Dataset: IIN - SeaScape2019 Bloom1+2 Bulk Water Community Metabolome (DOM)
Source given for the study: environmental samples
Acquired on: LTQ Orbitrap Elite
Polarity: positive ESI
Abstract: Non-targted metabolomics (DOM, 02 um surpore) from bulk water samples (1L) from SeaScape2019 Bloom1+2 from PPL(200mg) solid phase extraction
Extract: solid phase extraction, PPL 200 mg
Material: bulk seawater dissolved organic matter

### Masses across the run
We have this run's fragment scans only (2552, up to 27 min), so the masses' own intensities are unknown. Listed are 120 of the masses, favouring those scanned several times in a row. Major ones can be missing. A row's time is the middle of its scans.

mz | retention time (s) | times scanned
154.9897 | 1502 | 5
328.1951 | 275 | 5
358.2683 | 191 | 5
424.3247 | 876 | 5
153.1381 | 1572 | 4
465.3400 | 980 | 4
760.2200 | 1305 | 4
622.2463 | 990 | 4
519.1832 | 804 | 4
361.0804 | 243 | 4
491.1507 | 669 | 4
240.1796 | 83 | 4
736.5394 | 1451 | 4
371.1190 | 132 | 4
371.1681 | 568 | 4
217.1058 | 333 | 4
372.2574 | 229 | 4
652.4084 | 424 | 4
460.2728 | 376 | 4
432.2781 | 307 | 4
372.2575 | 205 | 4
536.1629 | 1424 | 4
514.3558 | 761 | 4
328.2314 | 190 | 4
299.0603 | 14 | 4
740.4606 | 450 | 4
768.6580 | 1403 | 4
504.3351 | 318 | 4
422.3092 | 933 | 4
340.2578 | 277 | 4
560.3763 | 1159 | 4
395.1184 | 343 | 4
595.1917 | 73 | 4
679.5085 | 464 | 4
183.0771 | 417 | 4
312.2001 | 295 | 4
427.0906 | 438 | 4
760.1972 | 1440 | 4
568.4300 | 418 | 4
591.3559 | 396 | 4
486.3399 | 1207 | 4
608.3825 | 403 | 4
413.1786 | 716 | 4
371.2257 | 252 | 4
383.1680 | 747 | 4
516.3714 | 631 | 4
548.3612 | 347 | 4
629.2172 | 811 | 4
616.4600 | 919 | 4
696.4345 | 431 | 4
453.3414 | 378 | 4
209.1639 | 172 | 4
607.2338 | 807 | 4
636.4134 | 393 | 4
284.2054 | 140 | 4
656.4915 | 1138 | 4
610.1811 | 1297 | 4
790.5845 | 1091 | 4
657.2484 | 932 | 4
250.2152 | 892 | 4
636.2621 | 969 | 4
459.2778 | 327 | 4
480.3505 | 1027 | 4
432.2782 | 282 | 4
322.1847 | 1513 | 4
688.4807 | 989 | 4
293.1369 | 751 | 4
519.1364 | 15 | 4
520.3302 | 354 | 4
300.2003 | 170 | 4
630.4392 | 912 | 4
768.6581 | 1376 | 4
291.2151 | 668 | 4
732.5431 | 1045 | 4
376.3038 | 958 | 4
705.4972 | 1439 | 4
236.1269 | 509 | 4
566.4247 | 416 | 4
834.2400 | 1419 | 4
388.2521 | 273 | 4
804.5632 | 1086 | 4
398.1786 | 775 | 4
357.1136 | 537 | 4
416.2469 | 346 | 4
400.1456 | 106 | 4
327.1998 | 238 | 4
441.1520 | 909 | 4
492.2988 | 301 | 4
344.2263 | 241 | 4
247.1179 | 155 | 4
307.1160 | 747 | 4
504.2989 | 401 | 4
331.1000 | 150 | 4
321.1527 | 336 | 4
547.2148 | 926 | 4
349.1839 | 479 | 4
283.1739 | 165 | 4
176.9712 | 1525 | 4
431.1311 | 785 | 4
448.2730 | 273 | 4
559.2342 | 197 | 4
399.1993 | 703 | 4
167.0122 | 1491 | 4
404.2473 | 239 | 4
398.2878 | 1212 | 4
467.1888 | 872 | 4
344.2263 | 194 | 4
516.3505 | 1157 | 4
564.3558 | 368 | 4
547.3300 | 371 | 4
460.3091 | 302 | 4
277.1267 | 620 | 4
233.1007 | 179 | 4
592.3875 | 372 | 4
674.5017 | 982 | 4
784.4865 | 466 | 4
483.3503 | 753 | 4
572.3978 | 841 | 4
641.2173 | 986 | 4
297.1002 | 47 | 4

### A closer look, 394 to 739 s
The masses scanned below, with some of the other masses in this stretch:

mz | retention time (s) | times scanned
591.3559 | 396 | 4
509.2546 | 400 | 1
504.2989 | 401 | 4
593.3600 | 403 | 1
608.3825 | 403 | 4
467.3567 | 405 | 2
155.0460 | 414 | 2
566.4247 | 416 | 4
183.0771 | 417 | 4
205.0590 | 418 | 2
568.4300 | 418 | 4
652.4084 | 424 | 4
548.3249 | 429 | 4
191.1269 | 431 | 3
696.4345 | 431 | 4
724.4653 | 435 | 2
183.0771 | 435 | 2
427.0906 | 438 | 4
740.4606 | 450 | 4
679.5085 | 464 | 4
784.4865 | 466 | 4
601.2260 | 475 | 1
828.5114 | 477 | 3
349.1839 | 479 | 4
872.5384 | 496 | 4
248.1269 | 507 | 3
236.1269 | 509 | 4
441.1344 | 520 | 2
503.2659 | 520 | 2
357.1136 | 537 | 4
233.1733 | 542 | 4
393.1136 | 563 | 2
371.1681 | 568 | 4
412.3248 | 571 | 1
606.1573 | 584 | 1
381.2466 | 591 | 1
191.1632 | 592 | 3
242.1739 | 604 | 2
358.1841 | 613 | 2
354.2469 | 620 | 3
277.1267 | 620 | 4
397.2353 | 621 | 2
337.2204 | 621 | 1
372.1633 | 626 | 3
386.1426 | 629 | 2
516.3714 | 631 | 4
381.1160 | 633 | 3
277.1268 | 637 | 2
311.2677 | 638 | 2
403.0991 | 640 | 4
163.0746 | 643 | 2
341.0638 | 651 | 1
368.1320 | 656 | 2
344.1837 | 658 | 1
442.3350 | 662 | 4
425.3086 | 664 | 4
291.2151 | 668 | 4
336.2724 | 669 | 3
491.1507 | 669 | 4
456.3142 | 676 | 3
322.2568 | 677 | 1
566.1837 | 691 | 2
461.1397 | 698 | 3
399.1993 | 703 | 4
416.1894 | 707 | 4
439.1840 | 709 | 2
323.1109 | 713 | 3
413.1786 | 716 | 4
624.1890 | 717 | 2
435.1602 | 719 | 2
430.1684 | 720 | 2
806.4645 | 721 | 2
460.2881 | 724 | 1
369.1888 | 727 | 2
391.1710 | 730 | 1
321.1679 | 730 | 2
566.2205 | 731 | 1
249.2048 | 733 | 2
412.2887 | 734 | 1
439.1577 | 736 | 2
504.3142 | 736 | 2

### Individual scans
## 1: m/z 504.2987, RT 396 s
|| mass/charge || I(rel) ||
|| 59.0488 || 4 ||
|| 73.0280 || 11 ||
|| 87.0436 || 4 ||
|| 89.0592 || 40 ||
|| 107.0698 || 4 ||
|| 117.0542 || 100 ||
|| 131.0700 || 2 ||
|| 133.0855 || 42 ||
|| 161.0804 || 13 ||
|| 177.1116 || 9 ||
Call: [M+NH4]+ of C21H42O12, probably COC(=O)COCCOCCOCCOCCOCCOCCOCCOCCOCCO. Confidence 0.79.
Annotated peaks:
73.0280: C3H5O2+
89.0592: C4H9O2+
117.0542: C5H9O3+
133.0855: C6H13O3+
161.0804: C7H13O4+
177.1116: C8H17O4+
Structure candidates for C21H42O12 [M+NH4]+, most likely first:
0.79 COC(=O)COCCOCCOCCOCCOCCOCCOCCOCCOCCO
0.21 none of these

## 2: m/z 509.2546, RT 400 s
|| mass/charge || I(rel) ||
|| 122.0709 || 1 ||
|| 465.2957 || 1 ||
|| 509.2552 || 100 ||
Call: Elutes with scan 1, and together they fit one molecule, C21H42O12, as [M+NH4]+ there and [M+Na]+ here. The ion is then C21H42NaO12+.

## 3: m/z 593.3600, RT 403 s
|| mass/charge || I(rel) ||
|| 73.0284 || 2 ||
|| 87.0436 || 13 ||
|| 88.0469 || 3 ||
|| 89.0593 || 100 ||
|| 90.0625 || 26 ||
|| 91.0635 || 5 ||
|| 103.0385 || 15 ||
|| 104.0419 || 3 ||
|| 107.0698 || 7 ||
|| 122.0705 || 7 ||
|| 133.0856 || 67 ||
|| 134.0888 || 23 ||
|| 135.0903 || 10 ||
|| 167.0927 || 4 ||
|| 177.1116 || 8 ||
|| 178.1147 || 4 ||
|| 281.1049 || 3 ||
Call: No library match. No confident formula. By mass alone: 133.0856 C6H13O3+, 122.0705 C6H8N3+, 107.0698 C4H11O3+, 103.0385 C4H7O3+, 89.0593 C4H9O2+, 87.0436 C4H7O2+.

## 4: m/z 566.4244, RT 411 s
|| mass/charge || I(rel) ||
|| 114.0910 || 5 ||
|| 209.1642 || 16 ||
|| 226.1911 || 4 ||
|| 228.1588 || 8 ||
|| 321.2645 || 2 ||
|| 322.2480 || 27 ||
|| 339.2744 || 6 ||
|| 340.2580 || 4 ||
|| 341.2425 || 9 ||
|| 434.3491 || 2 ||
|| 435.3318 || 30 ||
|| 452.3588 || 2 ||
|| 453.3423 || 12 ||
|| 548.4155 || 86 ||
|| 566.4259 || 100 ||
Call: Tentatively O=C1CCCCCNC(=O)CCCCCNC(=O)CCCCCNC(=O)CCCCCNC(=O)CCCCCN1 (C30H55N5O5, [M+H]+). Confidence 0.57.
Annotated peaks:
114.0910: C6H12NO+
209.1642: C12H21N2O+
226.1911: C12H24N3O+
228.1588: C12H22NO3+
322.2480: C18H32N3O2+
339.2744: C18H35N4O2+
340.2580: C18H34N3O3+
341.2425: C18H33N2O4+
435.3318: C24H43N4O3+
453.3423: C24H45N4O4+
548.4155: C30H54N5O4+ (H2O lost)
566.4259: C30H56N5O5+ (precursor)
Structure candidates for C30H55N5O5 [M+H]+, most likely first:
0.57 O=C1CCCCCNC(=O)CCCCCNC(=O)CCCCCNC(=O)CCCCCNC(=O)CCCCCN1
0.43 none of these

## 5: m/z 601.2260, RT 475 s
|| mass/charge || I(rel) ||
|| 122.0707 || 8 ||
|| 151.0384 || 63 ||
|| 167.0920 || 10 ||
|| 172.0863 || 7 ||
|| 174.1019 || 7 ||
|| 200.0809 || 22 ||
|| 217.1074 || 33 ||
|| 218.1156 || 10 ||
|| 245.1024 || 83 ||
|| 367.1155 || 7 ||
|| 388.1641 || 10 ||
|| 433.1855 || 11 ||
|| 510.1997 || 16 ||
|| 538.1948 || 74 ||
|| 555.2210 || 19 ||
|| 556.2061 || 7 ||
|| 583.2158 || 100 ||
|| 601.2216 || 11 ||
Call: Ion formula probably C32H33N4O8+. Confidence 0.81.
Annotated peaks:
122.0707: C6H8N3+
151.0384: C8H7O3+
167.0920: C7H11N4O+
172.0863: C10H10N3+
174.1019: C10H12N3+
200.0809: C11H10N3O+
217.1074: C11H13N4O+
218.1156: C11H14N4O+•
245.1024: C12H13N4O2+
367.1155: C21H19O6+
388.1641: C23H22N3O3+
510.1997: C30H28N3O5+ (C2H5NO3 lost)
538.1948: C31H28N3O6+ (CH5NO2 lost)
555.2210: C31H31N4O6+ (CH2O2 lost)
556.2061: C31H30N3O7+ (CH3NO lost)
583.2158: C32H31N4O7+ (H2O lost)
601.2216: C32H33N4O8+ (precursor)

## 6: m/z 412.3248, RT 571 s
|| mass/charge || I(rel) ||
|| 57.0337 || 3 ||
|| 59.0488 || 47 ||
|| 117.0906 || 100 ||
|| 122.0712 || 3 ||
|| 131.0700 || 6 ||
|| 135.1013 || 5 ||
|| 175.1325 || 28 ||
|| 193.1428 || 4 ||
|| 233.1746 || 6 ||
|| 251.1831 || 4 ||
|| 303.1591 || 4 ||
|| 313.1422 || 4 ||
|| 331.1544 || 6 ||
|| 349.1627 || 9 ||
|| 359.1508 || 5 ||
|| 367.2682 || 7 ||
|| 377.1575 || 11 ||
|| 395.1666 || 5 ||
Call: Likely formula C20H42O7 ([M+NH4]+, ion C20H46NO7+). Confidence 0.93. Likely class: Organooxygen compounds.
Annotated peaks:
59.0488: C3H7O+
117.0906: C6H13O2+
131.0700: C6H11O3+
135.1013: C6H15O3+
175.1325: C9H19O3+
367.2682: C18H39O7+ (C2H7N lost)
Structure candidates for C20H42O7 [M+NH4]+, most likely first:
0.34 CCOC(C)COC(C)COC(C)COC(C)COC(C)COC(C)CO
0.19 CCOCC(C)OCC(C)OCC(C)OCC(C)OCC(C)OCC(C)O
0.47 none of these

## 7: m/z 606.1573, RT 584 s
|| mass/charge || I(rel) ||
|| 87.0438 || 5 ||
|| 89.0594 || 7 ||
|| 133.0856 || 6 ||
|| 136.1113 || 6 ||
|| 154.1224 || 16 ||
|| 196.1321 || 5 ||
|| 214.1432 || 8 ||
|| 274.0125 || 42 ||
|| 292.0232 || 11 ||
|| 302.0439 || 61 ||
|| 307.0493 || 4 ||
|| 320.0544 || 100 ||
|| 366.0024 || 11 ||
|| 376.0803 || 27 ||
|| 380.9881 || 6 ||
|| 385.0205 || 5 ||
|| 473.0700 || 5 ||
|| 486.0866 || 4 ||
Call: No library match. No confident formula. By mass alone: 154.1224 C9H16NO+, 136.1113 C9H14N+, 133.0856 C6H13O3+, 89.0594 C4H9O2+.

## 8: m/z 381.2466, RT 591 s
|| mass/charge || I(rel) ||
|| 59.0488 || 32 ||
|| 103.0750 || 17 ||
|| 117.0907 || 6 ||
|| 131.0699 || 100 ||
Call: Likely formula C18H36O8 ([M+H]+, ion C18H37O8+). Confidence 0.96. Likely class: Organooxygen compounds.
Annotated peaks:
59.0488: C3H7O+
103.0750: C5H11O2+
117.0907: C6H13O2+
131.0699: C6H11O3+
Structure candidates for C18H36O8 [M+H]+, most likely first:
0.18 CC(O)COC(C)COC(C)COC(C)COC(C)COC(C)C(=O)O (in silico)
0.05 CC(O)COC(C)COC(C)COC(C)C(=O)OC(C)COC(C)CO
0.03 CC(O)COC(C)COC(C)COC(C)COC(C)COCCC(=O)O
0.74 none of these

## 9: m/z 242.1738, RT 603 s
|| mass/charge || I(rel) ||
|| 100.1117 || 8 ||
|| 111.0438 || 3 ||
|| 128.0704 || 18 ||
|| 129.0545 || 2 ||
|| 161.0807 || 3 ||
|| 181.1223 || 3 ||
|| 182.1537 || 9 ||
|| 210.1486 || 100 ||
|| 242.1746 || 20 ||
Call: Composition C13H24NO3+; not identified further. Confidence 1.00.
Annotated peaks:
100.1117: C6H14N+
128.0704: C6H10NO2+
182.1537: C11H20NO+ (C2H4O2 lost)
210.1486: C12H20NO2+ (CH4O lost)
242.1746: C13H24NO3+ (precursor)

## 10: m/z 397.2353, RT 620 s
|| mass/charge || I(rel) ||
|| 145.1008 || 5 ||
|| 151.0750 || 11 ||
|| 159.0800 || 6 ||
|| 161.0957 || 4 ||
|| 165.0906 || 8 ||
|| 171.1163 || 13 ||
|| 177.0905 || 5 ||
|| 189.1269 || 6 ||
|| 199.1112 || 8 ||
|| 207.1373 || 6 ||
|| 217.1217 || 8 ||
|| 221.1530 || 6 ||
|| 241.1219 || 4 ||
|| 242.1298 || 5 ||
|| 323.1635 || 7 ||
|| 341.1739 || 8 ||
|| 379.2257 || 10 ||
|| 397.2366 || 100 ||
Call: Composition C25H33O4+; not identified further. Confidence 1.00.
Annotated peaks:
145.1008: C11H13+
151.0750: C9H11O2+
159.0800: C11H11O+
161.0957: C11H13O+
165.0906: C10H13O2+
171.1163: C13H15+
177.0905: C11H13O2+
189.1269: C13H17O+
199.1112: C14H15O+
207.1373: C13H19O2+
217.1217: C14H17O2+
221.1530: C14H21O2+
241.1219: C16H17O2+
242.1298: C16H18O2+•
323.1635: C21H23O3+ (C4H10O lost)
341.1739: C21H25O4+ (C4H8 lost)
379.2257: C25H31O3+ (H2O lost)
397.2366: C25H33O4+ (precursor)

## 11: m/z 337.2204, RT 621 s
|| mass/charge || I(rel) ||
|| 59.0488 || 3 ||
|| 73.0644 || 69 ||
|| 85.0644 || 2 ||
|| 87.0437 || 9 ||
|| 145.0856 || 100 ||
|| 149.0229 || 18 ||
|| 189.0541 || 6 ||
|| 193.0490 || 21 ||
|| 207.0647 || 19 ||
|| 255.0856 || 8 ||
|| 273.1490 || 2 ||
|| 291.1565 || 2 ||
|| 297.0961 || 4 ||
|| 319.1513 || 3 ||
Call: Composition C16H33O7+; not identified further. This ion alone may not settle the call. Confidence 0.93.
Annotated peaks:
73.0644: C4H9O+
87.0437: C4H7O2+
145.0856: C7H13O3+

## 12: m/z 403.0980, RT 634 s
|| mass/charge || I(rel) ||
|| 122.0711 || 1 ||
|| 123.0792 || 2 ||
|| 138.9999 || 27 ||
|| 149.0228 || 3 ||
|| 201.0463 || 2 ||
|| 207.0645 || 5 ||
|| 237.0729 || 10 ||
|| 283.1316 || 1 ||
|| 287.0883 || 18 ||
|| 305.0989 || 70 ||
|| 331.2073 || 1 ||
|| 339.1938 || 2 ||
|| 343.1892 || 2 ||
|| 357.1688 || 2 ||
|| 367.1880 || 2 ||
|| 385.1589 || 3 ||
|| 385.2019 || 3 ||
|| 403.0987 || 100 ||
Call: Likely formula C18H20O9 ([M+Na]+, ion C18H20NaO9+). Confidence 0.96. Likely class: Carboxylic acids and derivatives.
Annotated peaks:
138.9999: C4H4NaO4+
207.0645: C11H11O4+
237.0729: C10H14NaO5+
287.0883: C14H16NaO5+
305.0989: C14H18NaO6+ (C4H2O3 lost)
403.0987: C18H20NaO9+ (precursor)

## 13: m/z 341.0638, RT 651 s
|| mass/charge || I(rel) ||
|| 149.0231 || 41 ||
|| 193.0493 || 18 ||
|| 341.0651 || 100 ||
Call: Composition C18H13O7+; not identified further. Confidence 0.96.
Annotated peaks:
149.0231: C8H5O3+
193.0493: C10H9O4+
341.0651: C18H13O7+ (precursor)

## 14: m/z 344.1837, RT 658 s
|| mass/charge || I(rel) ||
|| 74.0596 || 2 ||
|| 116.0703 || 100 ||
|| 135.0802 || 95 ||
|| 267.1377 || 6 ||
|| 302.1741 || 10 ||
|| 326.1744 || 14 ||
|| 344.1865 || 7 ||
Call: Composition C20H26NO4+; not identified further. Confidence 1.00. Likely class: Benzene and substituted derivatives.
Annotated peaks:
116.0703: C5H10NO2+
135.0802: C9H11O+
267.1377: C18H19O2+ (C2H7NO2 lost)
302.1741: C18H24NO3+ (C2H2O lost)
326.1744: C20H24NO3+ (H2O lost)
344.1865: C20H26NO4+ (precursor)

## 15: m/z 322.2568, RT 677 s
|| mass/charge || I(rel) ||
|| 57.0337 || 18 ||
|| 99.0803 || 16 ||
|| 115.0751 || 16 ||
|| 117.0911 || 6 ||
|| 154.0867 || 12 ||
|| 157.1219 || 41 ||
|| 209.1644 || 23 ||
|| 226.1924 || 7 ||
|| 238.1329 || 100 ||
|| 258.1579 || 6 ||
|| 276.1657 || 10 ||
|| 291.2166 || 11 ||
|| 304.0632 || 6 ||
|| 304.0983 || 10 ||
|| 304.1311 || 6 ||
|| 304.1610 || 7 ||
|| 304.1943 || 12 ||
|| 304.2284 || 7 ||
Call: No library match. No confident formula. By mass alone: 117.0911 C6H13O2+, 115.0751 C6H11O2+, 99.0803 C6H11O+, 57.0337 C3H5O+.

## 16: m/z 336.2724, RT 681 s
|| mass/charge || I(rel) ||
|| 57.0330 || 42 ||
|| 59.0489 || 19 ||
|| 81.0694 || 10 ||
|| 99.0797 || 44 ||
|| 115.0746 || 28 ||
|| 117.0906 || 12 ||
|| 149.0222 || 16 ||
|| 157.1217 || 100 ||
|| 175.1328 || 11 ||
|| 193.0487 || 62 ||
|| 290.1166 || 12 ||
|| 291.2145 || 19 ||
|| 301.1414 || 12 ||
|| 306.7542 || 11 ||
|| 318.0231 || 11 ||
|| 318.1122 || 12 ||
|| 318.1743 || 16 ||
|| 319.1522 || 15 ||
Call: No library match. No confident formula. Mass differences fit C2H7N to 291.2145. By mass alone: 117.0906 C6H13O2+, 115.0746 C6H11O2+, 81.0694 C6H9+, 59.0489 C3H7O+, 57.0330 C3H5O+.

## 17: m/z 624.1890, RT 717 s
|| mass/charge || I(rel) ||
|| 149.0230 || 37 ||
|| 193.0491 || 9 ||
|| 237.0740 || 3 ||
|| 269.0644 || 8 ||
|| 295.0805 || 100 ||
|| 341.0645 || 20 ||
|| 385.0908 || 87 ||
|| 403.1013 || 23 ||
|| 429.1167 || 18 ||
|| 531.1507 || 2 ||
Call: Likely formula C28H30O15 ([M+NH4]+, ion C28H34NO15+). Confidence 0.96.
Annotated peaks:
149.0230: C8H5O3+
193.0491: C10H9O4+
269.0644: C12H13O7+
295.0805: C14H15O7+
341.0645: C18H13O7+
385.0908: C20H17O8+
403.1013: C20H19O9+
429.1167: C22H21O9+

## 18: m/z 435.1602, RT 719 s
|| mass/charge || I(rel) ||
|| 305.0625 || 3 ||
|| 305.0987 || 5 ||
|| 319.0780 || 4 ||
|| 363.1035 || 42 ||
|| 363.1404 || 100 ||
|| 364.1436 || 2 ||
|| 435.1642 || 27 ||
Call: Likely formula C20H28O9 ([M+Na]+, ion C20H28NaO9+). Confidence 0.76. Likely class: Benzene and substituted derivatives.
Annotated peaks:
305.0987: C14H18NaO6+
363.1035: C16H20NaO8+ (C4H8O lost)
363.1404: C17H24NaO7+ (C3H4O2 lost)
435.1642: C20H28NaO9+ (precursor)

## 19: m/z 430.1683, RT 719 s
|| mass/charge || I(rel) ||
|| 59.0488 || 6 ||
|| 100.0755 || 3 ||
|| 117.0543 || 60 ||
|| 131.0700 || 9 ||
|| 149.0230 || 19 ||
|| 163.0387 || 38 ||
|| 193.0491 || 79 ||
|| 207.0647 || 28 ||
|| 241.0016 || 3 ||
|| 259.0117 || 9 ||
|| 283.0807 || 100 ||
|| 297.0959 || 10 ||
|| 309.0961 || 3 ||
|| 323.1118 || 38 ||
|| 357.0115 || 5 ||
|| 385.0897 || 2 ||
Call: Likely formula C19H24O10 ([M+NH4]+, ion C19H28NO10+). Confidence 0.97.
Annotated peaks:
59.0488: C3H7O+
117.0543: C5H9O3+
131.0700: C6H11O3+
149.0230: C8H5O3+
163.0387: C9H7O3+
193.0491: C10H9O4+
207.0647: C11H11O4+
283.0807: C13H15O7+
297.0959: C14H17O7+
323.1118: C16H19O7+

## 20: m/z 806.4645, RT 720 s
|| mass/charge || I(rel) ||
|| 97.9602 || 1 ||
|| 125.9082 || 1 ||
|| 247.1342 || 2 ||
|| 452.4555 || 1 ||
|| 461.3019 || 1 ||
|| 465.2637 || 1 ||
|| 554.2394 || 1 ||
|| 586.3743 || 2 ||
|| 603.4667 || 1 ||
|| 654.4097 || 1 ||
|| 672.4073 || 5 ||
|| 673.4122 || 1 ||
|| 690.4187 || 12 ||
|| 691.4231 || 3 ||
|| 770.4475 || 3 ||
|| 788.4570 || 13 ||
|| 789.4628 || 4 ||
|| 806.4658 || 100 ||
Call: Ion formula probably C43H68NO13+. Confidence 0.58.
Annotated peaks:
247.1342: C18H17N+•
461.3019: C31H41O3+
465.2637: C29H37O5+
672.4073: C38H58NO9+
690.4187: C38H60NO10+
770.4475: C43H64NO11+ (2 H2O lost)
788.4570: C43H66NO12+ (H2O lost)
806.4658: C43H68NO13+ (precursor)
Structure candidates for C43H67NO13 [M+H]+, most likely first:
0.10 COC1CC(C=C(C)C2OC(=O)C3CCCCN3C(=O)C(=O)C3(O)OC(C(OC)CC(C)CC(C)=CC(CC=O)C(=O)CC(O)C2C)C(OC)CC3C)CCC1O
0.07 COC1CC(C=C(C)C2OC(=O)C3CCCCN3C(=O)C(=O)C3(O)OC(C(OC)CC3C)C(OC)C(C)CC(C)=CC(CC(C)=O)C(=O)CC(O)C2C)CCC1O
0.07 CCC1C=C(C)C(=O)C(C)CC(OC)C2OC(O)(C(=O)C(=O)N3CCCCC3C(=O)OC(C(C)=CC3CCC(O)C(OC)C3)C(C)C(O)CC1=O)C(C)CC2OC
0.76 none of these

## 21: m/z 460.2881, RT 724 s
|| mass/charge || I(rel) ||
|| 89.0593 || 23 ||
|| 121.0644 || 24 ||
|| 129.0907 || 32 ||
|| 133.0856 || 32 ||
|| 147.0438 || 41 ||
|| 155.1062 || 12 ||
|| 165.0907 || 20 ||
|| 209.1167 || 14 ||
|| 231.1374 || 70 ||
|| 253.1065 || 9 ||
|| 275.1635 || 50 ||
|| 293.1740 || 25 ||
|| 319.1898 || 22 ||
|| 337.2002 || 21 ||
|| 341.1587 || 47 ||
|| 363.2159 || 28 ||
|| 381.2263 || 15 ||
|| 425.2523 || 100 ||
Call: Likely formula C23H38O8 ([M+NH4]+, ion C23H42NO8+). Confidence 0.97. Likely class: Organooxygen compounds.
Annotated peaks:
89.0593: C4H9O2+
121.0644: C8H9O+
129.0907: C7H13O2+
133.0856: C6H13O3+
147.0438: C9H7O2+
155.1062: C9H15O2+
165.0907: C10H13O2+
209.1167: C12H17O3+
231.1374: C15H19O2+
253.1065: C13H17O5+
363.2159: C21H31O5+
381.2263: C21H33O6+
425.2523: C23H37O7+ (H2O + NH3 lost)

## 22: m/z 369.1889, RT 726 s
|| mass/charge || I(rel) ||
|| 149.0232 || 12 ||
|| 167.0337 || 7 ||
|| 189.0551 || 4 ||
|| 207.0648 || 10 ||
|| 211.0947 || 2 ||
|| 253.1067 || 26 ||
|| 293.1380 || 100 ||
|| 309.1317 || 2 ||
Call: Likely formula C19H28O7 ([M+H]+, ion C19H29O7+). Confidence 0.73.
Annotated peaks:
149.0232: C8H5O3+
167.0337: C8H7O4+
207.0648: C11H11O4+
253.1067: C13H17O5+
293.1380: C16H21O5+ (C3H8O2 lost)

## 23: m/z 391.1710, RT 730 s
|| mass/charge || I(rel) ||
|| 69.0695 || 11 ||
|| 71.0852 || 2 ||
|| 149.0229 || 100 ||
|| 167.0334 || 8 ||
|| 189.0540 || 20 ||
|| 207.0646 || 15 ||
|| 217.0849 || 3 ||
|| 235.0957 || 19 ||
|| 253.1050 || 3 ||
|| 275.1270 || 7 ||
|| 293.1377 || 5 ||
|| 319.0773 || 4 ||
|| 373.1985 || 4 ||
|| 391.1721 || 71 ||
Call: Comes out with scan 22, and the two masses fit one molecule, C19H28O7, as [M+H]+ there and [M+Na]+ here. The ion is then C19H28NaO7+.
Annotated peaks:
69.0695: C5H9+
149.0229: C8H5O3+
167.0334: C8H7O4+
189.0540: C11H9O3+
207.0646: C11H11O4+
235.0957: C13H15O4+
275.1270: C16H19O4+
293.1377: C16H21O5+ (C3H7NaO2 lost)
391.1721: C19H28NaO7+ (precursor)

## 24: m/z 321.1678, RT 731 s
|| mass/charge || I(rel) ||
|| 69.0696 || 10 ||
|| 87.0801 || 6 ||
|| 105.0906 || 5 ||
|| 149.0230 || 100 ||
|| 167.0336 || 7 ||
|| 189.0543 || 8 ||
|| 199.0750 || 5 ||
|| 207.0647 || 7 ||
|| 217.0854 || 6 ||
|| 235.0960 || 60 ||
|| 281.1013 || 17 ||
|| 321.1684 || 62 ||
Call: Ion formula probably C18H25O5+. Confidence 0.83.
Annotated peaks:
69.0696: C5H9+
87.0801: C5H11O+
105.0906: C5H13O2+
149.0230: C8H5O3+
167.0336: C8H7O4+
189.0543: C11H9O3+
207.0647: C11H11O4+
217.0854: C13H13O3+
235.0960: C13H15O4+ (C5H10O lost)
321.1684: C18H25O5+ (precursor)
Structure candidates, most likely first:
0.06 bis(3-hydroxy-2,2-dimethylpropyl) benzene-1,2-dicarboxylate, CC(C)(CO)COC(=O)c1ccccc1C(=O)OCC(C)(C)CO as [M+H-H2O]+
0.04 O=C1OCCCCCOCCCCCOC(=O)c2ccccc21 as [M+H]+ (in silico)
0.90 none of these

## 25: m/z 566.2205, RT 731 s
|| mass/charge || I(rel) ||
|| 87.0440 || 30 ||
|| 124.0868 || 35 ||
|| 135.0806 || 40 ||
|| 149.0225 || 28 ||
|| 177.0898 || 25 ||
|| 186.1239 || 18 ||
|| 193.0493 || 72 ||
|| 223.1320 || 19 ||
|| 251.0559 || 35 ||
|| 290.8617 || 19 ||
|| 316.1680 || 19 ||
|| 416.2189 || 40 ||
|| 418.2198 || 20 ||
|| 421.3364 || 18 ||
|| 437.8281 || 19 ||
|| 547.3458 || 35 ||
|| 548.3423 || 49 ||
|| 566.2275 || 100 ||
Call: Ion formula probably C27H36NO12+. A better scan would help confirm this.

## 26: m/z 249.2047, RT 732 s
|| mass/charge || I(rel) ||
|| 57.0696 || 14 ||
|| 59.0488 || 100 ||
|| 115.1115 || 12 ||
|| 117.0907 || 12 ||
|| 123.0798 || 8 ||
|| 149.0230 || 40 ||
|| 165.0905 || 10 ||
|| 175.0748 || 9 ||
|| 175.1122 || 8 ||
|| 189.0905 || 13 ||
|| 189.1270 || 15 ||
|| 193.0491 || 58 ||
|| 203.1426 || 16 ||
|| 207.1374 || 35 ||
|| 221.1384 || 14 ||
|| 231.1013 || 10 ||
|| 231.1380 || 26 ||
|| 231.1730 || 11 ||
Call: Likely formula C13H28O4 ([M+H]+, ion C13H29O4+).

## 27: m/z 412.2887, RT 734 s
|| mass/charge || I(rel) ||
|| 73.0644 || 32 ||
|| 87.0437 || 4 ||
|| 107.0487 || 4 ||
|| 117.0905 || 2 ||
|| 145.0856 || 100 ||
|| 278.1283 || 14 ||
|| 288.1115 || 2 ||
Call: Likely formula C19H38O8 ([M+NH4]+, ion C19H42NO8+). Confidence 0.97.
Annotated peaks:
73.0644: C4H9O+
145.0856: C7H13O3+

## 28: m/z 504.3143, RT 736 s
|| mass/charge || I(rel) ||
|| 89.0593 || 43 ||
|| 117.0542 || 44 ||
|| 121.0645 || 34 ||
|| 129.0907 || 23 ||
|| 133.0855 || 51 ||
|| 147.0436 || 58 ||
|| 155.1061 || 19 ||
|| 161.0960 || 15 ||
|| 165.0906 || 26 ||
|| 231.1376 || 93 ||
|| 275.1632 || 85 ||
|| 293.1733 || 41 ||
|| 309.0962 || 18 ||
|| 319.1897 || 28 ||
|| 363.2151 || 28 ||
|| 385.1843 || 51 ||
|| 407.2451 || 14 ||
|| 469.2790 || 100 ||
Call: Likely formula C25H42O9 ([M+NH4]+, ion C25H46NO9+). Confidence 0.78.
Annotated peaks:
89.0593: C4H9O2+
117.0542: C5H9O3+
121.0645: C8H9O+
129.0907: C7H13O2+
133.0855: C6H13O3+
147.0436: C9H7O2+
155.1061: C9H15O2+
161.0960: C11H13O+
165.0906: C10H13O2+
231.1376: C15H19O2+
275.1632: C17H23O3+
469.2790: C25H41O8+ (H2O + NH3 lost)

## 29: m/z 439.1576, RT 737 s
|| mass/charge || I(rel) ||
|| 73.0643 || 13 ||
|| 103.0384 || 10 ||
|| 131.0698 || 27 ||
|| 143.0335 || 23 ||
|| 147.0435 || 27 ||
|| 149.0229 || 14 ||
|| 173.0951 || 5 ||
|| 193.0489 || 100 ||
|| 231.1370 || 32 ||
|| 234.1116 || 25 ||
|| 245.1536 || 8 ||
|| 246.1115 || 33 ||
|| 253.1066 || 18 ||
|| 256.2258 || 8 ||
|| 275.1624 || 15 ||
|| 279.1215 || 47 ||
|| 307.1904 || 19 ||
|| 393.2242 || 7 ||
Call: Ion formula probably C21H27O10+. Confidence 0.64.
Annotated peaks:
73.0643: C4H9O+
103.0384: C4H7O3+
131.0698: C6H11O3+
143.0335: C6H7O4+
147.0435: C9H7O2+
149.0229: C8H5O3+
173.0951: C12H13O+
193.0489: C10H9O4+
231.1370: C15H19O2+
245.1536: C16H21O2+
253.1066: C13H17O5+
275.1624: C17H23O3+
279.1215: C15H19O5+
307.1904: C18H27O4+

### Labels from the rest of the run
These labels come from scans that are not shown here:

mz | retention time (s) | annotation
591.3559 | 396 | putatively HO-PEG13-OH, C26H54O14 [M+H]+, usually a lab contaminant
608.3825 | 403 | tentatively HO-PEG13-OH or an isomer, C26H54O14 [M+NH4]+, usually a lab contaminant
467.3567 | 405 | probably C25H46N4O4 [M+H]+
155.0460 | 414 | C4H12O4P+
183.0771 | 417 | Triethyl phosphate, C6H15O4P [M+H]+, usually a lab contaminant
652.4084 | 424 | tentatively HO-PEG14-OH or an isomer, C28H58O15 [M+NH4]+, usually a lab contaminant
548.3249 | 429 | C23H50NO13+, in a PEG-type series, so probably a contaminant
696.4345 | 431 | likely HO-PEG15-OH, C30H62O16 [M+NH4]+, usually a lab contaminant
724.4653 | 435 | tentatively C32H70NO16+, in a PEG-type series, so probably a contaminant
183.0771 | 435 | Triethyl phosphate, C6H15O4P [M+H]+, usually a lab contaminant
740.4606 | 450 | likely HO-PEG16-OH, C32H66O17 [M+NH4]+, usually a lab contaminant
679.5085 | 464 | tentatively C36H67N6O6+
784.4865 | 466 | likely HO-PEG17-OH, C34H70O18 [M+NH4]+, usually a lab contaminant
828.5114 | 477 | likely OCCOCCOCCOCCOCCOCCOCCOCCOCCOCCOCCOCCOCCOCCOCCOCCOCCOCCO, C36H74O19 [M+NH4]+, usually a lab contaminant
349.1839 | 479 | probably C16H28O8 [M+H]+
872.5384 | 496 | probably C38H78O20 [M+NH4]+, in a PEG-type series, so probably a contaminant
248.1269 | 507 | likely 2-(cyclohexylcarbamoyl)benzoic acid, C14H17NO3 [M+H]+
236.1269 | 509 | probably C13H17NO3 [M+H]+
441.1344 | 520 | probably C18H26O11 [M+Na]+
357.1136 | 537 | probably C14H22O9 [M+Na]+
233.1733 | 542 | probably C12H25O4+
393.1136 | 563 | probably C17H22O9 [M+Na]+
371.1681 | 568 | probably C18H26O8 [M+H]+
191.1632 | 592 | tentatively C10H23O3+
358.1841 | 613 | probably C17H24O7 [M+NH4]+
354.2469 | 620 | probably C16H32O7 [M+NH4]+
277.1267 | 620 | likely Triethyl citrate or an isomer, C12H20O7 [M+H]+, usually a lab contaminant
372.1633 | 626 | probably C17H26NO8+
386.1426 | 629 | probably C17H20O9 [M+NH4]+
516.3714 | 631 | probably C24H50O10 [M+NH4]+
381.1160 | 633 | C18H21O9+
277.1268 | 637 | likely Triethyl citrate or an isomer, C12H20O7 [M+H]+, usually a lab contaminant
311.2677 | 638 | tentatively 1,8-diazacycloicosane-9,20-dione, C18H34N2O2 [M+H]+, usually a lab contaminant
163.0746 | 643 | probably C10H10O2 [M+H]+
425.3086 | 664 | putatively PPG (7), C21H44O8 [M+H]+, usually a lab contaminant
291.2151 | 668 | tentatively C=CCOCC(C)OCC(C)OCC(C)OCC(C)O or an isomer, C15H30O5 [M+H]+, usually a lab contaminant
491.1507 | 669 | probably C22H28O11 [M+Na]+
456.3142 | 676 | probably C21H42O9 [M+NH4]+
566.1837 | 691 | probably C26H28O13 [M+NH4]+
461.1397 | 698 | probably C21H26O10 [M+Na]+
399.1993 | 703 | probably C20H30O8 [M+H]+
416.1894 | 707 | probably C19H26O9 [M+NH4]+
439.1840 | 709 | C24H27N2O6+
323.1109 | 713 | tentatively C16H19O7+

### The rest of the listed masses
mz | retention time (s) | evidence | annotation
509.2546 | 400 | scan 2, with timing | probably [M+Na]+ of the molecule that gives 504.2989 (likely COC(=O)COCCOCCOCCOCCOCCOCCOCCOCCOCCO), usually a lab contaminant
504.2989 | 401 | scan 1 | likely COC(=O)COCCOCCOCCOCCOCCOCCOCCOCCOCCO, C21H42O12 [M+NH4]+, usually a lab contaminant
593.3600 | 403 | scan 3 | no label
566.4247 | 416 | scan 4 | tentatively O=C1CCCCCNC(=O)CCCCCNC(=O)CCCCCNC(=O)CCCCCNC(=O)CCCCCN1, C30H55N5O5 [M+H]+, usually a lab contaminant
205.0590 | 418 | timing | probably [M+Na]+ of the molecule that gives 183.0771 (Triethyl phosphate), usually a lab contaminant
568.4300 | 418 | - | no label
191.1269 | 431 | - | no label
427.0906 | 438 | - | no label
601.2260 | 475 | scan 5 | tentatively C32H33N4O8+
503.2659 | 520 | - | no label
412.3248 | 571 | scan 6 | probably C20H42O7 [M+NH4]+
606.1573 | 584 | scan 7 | no label
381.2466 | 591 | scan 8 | probably C18H36O8 [M+H]+
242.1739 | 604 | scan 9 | C13H24NO3+
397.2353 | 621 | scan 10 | C25H33O4+
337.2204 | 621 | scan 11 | probably C16H33O7+
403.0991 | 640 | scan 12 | probably C18H20O9 [M+Na]+
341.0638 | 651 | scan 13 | C18H13O7+
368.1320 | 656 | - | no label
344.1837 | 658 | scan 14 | C20H26NO4+
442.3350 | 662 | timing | probably [M+NH4]+ of the molecule that gives 425.3086 (putatively PPG (7)), usually a lab contaminant
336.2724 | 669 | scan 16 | no label
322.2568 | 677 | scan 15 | no label
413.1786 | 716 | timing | probably [M+H]+ of the molecule that gives 435.1602 (C20H28O9)
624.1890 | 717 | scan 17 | probably C28H30O15 [M+NH4]+
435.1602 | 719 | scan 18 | probably C20H28O9 [M+Na]+
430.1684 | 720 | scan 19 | probably C19H24O10 [M+NH4]+
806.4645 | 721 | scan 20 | tentatively C43H68NO13+
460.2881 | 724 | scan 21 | probably C23H38O8 [M+NH4]+
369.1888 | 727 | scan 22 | probably C19H28O7 [M+H]+
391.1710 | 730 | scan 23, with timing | probably [M+Na]+ of the molecule that gives 369.1888 (C19H28O7)
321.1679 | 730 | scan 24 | tentatively C18H25O5+
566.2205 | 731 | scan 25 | tentatively C27H36NO12+
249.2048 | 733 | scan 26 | probably C13H28O4 [M+H]+
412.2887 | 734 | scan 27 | probably C19H38O8 [M+NH4]+
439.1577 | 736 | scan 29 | tentatively C21H27O10+
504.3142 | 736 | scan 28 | probably C25H42O9 [M+NH4]+

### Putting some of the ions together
- At 401 s, 2 masses probably come from one molecule, likely COC(=O)COCCOCCOCCOCCOCCOCCOCCOCCOCCO (C21H42O12), usually a lab contaminant: 504.2989 [M+NH4]+ and 509.2546 [M+Na]+.
- At 417 s, 2 masses probably come from one molecule, Triethyl phosphate (C6H15O4P), usually a lab contaminant: 183.0771 [M+H]+ and 205.0590 [M+Na]+.
- At 664 s, 2 masses probably come from one molecule, putatively PPG (7) (C21H44O8), usually a lab contaminant: 425.3086 [M+H]+ and 442.3350 [M+NH4]+.
- At 719 s, 2 masses probably come from one molecule, C20H28O9: 435.1602 [M+Na]+ and 413.1786 [M+H]+.
- At 727 s, 2 masses probably come from one molecule, C19H28O7: 369.1888 [M+H]+ and 391.1710 [M+Na]+.